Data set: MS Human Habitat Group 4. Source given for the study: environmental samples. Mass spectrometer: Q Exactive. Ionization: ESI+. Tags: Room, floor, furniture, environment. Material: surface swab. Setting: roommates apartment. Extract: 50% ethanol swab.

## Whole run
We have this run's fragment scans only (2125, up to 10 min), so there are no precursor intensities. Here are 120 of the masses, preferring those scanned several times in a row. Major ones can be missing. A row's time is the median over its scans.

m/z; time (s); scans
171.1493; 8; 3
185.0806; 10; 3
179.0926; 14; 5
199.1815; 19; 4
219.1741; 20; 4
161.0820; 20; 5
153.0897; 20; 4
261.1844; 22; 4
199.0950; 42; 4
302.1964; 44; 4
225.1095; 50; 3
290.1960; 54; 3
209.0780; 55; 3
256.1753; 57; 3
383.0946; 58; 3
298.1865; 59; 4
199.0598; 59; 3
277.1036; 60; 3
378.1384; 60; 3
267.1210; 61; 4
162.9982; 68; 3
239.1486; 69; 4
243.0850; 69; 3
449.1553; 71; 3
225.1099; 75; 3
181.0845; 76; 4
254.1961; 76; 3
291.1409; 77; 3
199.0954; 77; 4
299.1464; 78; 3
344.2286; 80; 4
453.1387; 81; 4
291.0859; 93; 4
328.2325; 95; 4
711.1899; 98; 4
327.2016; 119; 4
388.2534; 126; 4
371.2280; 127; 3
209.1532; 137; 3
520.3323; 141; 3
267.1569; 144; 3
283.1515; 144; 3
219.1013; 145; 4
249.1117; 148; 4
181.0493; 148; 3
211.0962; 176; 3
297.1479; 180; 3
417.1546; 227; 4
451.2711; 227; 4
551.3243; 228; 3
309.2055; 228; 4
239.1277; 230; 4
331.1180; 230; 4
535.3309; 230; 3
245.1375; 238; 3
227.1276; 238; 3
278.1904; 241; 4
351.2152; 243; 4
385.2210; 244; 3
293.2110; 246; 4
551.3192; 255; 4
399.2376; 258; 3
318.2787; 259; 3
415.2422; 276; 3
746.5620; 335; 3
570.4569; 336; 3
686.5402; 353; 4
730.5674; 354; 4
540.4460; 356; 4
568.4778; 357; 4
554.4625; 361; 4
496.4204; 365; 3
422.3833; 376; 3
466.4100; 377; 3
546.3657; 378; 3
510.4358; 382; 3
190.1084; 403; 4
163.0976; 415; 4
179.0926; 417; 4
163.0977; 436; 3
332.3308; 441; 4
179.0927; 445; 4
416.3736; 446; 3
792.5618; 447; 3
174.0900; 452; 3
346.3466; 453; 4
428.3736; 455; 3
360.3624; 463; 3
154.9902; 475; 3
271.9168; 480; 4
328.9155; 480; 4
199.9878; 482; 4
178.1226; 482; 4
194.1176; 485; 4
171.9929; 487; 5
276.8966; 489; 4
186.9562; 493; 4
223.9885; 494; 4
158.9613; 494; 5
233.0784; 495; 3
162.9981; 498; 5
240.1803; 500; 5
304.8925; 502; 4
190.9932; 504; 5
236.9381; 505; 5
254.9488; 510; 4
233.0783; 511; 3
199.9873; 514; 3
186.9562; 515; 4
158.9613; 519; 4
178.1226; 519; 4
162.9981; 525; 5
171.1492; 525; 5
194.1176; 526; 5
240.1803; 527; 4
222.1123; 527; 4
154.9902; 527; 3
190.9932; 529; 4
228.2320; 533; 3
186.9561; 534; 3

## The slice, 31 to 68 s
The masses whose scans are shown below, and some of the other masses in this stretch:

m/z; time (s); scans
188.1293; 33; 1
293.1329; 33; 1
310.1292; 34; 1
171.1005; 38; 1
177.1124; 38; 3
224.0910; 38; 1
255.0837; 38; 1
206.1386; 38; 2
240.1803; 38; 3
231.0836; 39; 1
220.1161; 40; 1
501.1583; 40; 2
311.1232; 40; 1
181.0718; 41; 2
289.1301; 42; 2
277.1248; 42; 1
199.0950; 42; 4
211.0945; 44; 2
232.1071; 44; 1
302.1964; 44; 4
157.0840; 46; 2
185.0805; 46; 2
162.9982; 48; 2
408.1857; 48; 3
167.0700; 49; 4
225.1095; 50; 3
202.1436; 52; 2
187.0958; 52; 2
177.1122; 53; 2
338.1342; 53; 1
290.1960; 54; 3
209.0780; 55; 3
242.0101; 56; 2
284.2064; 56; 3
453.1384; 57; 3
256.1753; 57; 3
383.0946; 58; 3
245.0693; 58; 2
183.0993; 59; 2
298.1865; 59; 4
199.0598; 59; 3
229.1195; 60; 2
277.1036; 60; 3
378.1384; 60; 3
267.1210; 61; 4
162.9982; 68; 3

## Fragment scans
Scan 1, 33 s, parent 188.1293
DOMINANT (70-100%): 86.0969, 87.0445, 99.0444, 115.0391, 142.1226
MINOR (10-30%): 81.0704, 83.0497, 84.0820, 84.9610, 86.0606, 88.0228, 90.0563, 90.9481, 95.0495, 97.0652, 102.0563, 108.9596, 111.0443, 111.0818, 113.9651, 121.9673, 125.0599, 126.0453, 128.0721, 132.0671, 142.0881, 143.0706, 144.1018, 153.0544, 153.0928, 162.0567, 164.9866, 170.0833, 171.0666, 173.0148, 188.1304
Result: Ion C9H18NO3+, likely [M+H]+ of C9H17NO3; structure open. Confidence 0.82.
Peak formulas, by exact mass:
- m/z 81.0704 C6H9+
- m/z 83.0497 C5H7O+
- m/z 86.0606 C4H8NO+
- m/z 86.0969 C5H12N+
- m/z 87.0445 C4H7O2+
- m/z 95.0495 C6H7O+
- m/z 97.0652 C6H9O+ loss of C3H9NO2
- m/z 99.0444 C5H7O2+ loss of C4H11NO
- m/z 111.0443 C6H7O2+
- m/z 115.0391 C5H7O3+ loss of C4H11N
- m/z 125.0599 C7H9O2+
- m/z 142.1226 C8H16NO+ loss of CH2O2
- m/z 143.0706 C7H11O3+ loss of C2H7N
- m/z 144.1018 C7H14NO2+ loss of C2H4O
- m/z 188.1304 C9H18NO3+ precursor

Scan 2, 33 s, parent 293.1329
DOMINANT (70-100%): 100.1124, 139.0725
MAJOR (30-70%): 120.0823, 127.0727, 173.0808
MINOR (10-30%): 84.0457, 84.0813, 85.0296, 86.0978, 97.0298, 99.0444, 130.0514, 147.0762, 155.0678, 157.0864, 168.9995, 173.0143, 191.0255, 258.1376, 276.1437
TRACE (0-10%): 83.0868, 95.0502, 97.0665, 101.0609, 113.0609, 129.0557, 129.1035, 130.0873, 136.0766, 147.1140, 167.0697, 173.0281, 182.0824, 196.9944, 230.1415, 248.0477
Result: Precursor loses C6H10O4 to 147.0762. Low-mass fragments fit 157.0864 C8H13O3+, 147.0762 C5H11N2O3+, 100.1124 C6H14N+, 99.0444 C5H7O2+, 84.0813 C5H10N+.

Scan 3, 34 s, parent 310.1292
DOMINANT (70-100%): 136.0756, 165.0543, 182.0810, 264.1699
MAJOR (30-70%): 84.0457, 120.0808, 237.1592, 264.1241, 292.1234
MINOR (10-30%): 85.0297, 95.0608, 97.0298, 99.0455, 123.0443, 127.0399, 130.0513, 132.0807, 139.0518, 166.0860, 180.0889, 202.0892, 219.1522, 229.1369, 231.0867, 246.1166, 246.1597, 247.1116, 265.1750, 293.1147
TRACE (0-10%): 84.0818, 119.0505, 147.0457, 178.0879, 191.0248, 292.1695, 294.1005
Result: The ion is C15H20NO6+. A better scan would help confirm this.

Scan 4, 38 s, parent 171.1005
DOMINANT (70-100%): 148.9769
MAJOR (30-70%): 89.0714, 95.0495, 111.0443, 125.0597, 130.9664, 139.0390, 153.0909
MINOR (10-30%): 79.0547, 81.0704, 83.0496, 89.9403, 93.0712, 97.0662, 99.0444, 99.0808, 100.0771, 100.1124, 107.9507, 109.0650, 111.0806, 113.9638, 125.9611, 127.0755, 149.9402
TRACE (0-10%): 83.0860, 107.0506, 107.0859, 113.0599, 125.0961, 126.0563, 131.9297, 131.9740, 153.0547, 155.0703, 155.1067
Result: The ion is C9H15O3+. A better scan would help confirm this.

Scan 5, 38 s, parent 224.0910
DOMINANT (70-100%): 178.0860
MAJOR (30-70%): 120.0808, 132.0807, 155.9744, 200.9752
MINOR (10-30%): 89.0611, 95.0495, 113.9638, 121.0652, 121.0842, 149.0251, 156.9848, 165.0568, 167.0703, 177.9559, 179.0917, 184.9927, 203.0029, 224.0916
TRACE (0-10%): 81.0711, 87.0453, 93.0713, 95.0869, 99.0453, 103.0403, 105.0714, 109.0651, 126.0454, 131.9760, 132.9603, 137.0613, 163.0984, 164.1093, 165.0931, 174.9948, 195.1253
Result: Ion formula probably C11H14NO4+. Confidence 0.63.
Peak formulas, by exact mass:
- m/z 95.0495 C6H7O+
- m/z 109.0651 C7H9O+
- m/z 120.0808 C8H10N+
- m/z 121.0652 C8H9O+
- m/z 132.0807 C9H10N+ loss of C2H4O4
- m/z 167.0703 C9H11O3+ loss of C2H3NO
- m/z 178.0860 C10H12NO2+ loss of CH2O2
- m/z 224.0916 C11H14NO4+ precursor

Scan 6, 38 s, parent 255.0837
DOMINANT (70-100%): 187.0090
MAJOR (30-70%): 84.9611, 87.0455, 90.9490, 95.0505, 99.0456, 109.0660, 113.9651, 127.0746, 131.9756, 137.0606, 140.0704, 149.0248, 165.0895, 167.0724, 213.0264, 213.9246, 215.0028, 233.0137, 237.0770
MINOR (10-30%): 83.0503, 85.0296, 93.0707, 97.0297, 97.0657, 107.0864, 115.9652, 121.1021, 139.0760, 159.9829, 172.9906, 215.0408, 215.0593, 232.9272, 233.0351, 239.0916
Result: Low-mass fragments fit 139.0760 C8H11O2+, 97.0657 C6H9O+, 93.0707 C7H9+.

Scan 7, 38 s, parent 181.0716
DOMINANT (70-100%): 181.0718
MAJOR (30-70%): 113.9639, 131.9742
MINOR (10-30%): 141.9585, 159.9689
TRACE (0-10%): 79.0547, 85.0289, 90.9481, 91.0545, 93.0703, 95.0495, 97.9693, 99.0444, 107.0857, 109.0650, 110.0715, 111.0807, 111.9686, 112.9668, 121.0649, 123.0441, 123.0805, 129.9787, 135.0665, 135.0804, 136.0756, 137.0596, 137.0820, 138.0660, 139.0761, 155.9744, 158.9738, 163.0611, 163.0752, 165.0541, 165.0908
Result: Ion formula probably C7H9N4O2+. Some main peaks are unassigned, so the spectrum may be mixed.

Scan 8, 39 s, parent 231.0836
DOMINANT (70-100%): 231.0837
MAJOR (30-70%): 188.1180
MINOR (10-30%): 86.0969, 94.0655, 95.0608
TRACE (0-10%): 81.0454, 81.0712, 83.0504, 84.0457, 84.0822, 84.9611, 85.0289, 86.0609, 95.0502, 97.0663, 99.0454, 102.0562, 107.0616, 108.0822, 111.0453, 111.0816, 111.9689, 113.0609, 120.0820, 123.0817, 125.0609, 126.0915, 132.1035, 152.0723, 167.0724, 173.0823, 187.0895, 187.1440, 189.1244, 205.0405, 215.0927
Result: Low-mass fragments fit 126.0915 C7H12NO+.

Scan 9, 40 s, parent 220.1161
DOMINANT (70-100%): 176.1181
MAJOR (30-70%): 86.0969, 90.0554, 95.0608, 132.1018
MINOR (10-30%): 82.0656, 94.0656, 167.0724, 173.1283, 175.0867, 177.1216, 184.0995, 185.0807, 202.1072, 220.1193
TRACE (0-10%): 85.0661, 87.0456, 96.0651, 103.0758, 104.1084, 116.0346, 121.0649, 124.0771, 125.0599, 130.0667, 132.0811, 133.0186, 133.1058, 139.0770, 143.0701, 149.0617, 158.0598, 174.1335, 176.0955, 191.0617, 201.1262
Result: Ion formula probably C9H18NO5+.

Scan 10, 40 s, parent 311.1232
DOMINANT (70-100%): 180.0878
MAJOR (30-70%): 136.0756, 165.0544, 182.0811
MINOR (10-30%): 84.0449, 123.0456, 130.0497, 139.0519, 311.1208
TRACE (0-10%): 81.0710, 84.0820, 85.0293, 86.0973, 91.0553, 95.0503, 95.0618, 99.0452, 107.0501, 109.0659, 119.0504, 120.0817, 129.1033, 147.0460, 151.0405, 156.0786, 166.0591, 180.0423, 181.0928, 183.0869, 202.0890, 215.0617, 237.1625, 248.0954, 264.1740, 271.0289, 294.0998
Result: [M+H]+ of C14H18N2O6; probably Glutamyltyrosine, NC(CCC(=O)NC(Cc1ccc(O)cc1)C(=O)O)C(=O)O or a near isomer. A better scan would help confirm this. Confidence 0.85.
Peak formulas, by exact mass:
- m/z 84.0449 C4H6NO+
- m/z 85.0293 C4H5O2+
- m/z 120.0817 C8H10N+
- m/z 130.0497 C5H8NO3+
- m/z 136.0756 C8H10NO+
- m/z 165.0544 C9H9O3+
- m/z 180.0878 C6H14NO5+
- m/z 182.0811 C9H12NO3+
- m/z 311.1208 C14H19N2O6+ precursor
Candidates for C14H18N2O6 [M+H]+, with the chance of each:
- Glutamyltyrosine, NC(CCC(=O)NC(Cc1ccc(O)cc1)C(=O)O)C(=O)O (43%)
- not listed (57%)

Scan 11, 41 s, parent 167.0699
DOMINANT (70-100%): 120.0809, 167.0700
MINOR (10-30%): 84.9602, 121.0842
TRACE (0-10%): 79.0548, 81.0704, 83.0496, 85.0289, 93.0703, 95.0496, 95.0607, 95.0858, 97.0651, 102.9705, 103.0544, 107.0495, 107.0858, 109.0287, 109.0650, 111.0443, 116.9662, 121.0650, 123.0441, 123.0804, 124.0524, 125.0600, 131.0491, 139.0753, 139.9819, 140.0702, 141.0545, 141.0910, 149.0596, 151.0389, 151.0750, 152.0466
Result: Low-mass fragments fit 125.0600 C7H9O2+, 123.0441 C7H7O2+, 121.0650 C8H9O+, 109.0650 C7H9O+, 107.0495 C7H7O+, 95.0496 C6H7O+, 93.0703 C7H9+, 83.0496 C5H7O+, 81.0704 C6H9+, 79.0548 C6H7+.

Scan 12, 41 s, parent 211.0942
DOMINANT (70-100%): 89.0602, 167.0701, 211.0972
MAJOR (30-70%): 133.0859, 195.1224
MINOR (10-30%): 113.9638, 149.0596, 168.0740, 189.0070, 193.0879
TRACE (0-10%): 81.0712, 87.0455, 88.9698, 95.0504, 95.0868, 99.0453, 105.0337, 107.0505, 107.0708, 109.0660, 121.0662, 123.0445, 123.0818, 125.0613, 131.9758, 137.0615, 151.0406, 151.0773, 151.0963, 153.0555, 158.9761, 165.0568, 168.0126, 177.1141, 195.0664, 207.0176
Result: Low-mass fragments fit 153.0555 C8H9O3+, 107.0708 C4H11O3+, 89.0602 C4H9O2+.

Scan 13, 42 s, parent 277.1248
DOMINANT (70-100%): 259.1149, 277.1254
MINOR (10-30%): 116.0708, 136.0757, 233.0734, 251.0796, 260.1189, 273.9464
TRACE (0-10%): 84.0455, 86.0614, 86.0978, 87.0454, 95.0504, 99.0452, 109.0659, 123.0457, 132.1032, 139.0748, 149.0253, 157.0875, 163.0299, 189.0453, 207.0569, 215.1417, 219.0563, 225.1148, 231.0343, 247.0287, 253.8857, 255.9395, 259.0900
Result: Precursor loses H2O to 259.1149.

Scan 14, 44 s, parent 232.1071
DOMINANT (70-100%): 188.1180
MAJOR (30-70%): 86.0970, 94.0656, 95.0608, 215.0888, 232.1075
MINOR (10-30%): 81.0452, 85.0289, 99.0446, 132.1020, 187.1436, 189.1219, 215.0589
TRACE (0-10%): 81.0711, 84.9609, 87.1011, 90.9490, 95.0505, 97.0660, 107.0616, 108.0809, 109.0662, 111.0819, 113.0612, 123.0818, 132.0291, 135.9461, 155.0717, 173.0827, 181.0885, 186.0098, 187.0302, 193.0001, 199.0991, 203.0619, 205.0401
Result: Ion formula probably C12H14N3O2+. The call may need more than this one scan. Confidence 0.82.
Peak formulas, by exact mass:
- m/z 81.0452 C4H5N2+
- m/z 85.0289 C4H5O2+
- m/z 94.0656 C6H8N+
- m/z 95.0608 C5H7N2+
- m/z 99.0446 C5H7O2+
- m/z 108.0809 C7H10N+
- m/z 188.1180 C11H14N3+ loss of CO2
- m/z 232.1075 C12H14N3O2+ precursor

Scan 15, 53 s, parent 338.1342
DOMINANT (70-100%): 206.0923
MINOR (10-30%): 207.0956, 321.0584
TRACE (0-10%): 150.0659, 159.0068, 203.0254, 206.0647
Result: Candidate ion formulas, none certain: C16H21FN3O2S+, score 0.79. The first would be C16H20FN3O2S as [M+H]+. Assuming C16H21FN3O2S+: peaks explained: 206.0923 C10H12N3O2+, 150.0659 C7H8N3O+.

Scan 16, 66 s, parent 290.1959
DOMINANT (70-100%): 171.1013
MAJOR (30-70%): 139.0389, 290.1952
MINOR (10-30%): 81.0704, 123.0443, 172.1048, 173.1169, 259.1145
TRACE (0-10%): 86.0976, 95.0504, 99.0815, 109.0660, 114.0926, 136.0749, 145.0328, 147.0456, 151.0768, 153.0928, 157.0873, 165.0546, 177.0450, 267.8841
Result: Ion formula probably C14H28NO5+. Confidence 0.63.
Peak formulas, by exact mass:
- m/z 81.0704 C6H9+
- m/z 123.0443 C7H7O2+
- m/z 139.0389 C7H7O3+
- m/z 171.1013 C9H15O3+
- m/z 173.1169 C9H17O3+
- m/z 290.1952 C14H28NO5+ precursor

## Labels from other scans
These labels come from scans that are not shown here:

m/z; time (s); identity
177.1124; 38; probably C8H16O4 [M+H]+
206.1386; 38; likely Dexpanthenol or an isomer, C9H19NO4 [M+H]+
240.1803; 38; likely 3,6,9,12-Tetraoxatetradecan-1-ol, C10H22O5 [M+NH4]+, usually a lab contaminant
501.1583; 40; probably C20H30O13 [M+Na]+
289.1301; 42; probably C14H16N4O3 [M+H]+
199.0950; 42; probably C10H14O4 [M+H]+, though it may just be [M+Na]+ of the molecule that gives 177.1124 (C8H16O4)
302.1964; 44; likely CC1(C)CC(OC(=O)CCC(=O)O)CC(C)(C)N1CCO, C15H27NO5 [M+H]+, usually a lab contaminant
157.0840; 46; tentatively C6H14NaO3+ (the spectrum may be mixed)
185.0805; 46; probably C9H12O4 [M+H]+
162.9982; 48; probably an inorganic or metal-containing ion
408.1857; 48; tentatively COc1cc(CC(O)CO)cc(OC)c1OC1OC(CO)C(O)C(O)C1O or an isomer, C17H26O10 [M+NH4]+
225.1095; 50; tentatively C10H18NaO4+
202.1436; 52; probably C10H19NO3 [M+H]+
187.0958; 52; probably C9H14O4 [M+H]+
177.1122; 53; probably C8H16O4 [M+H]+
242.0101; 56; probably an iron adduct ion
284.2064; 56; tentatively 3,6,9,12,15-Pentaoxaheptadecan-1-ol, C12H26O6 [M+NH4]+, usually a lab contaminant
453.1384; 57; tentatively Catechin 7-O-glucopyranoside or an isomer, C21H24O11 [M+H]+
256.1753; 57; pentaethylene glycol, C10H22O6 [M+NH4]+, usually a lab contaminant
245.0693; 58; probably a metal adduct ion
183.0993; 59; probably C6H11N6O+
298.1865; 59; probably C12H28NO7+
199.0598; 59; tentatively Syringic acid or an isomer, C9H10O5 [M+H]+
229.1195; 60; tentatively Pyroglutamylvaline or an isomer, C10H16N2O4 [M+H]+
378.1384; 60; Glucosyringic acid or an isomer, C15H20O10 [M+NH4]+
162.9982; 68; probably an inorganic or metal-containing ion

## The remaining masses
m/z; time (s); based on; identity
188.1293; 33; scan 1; probably C9H17NO3 [M+H]+
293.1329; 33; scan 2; unknown
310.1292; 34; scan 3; probably C15H20NO6+
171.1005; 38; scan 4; probably C9H15O3+
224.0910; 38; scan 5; tentatively C11H14NO4+
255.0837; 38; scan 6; unknown
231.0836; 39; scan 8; unknown
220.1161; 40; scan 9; tentatively C9H18NO5+
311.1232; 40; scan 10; likely Glutamyltyrosine or an isomer, C14H18N2O6 [M+H]+
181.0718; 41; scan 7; tentatively C7H9N4O2+ (the spectrum may be mixed)
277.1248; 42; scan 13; unknown
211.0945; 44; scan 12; unknown
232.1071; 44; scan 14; tentatively C12H14N3O2+
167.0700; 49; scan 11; unknown
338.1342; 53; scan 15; unknown
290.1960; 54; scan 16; tentatively C14H28NO5+
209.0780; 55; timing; probably [M+Na]+ of the molecule that gives 187.0958 (C9H14O4)
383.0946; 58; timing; probably [M+Na]+ of the molecule that gives 378.1384 (Glucosyringic acid or an isomer)
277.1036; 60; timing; probably [M+K]+ of the molecule that gives 256.1753 (pentaethylene glycol), usually a lab contaminant
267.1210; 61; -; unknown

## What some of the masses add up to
- At 52 s, 2 masses probably come from one molecule, C9H14O4: 187.0958 [M+H]+ and 209.0780 [M+Na]+.
- At 57 s, 2 masses probably come from one molecule, pentaethylene glycol (C10H22O6), usually a lab contaminant: 256.1753 [M+NH4]+ and 277.1036 [M+K]+.
- At 60 s, 2 masses probably come from one molecule, Glucosyringic acid or an isomer (C15H20O10): 378.1384 [M+NH4]+ and 383.0946 [M+Na]+.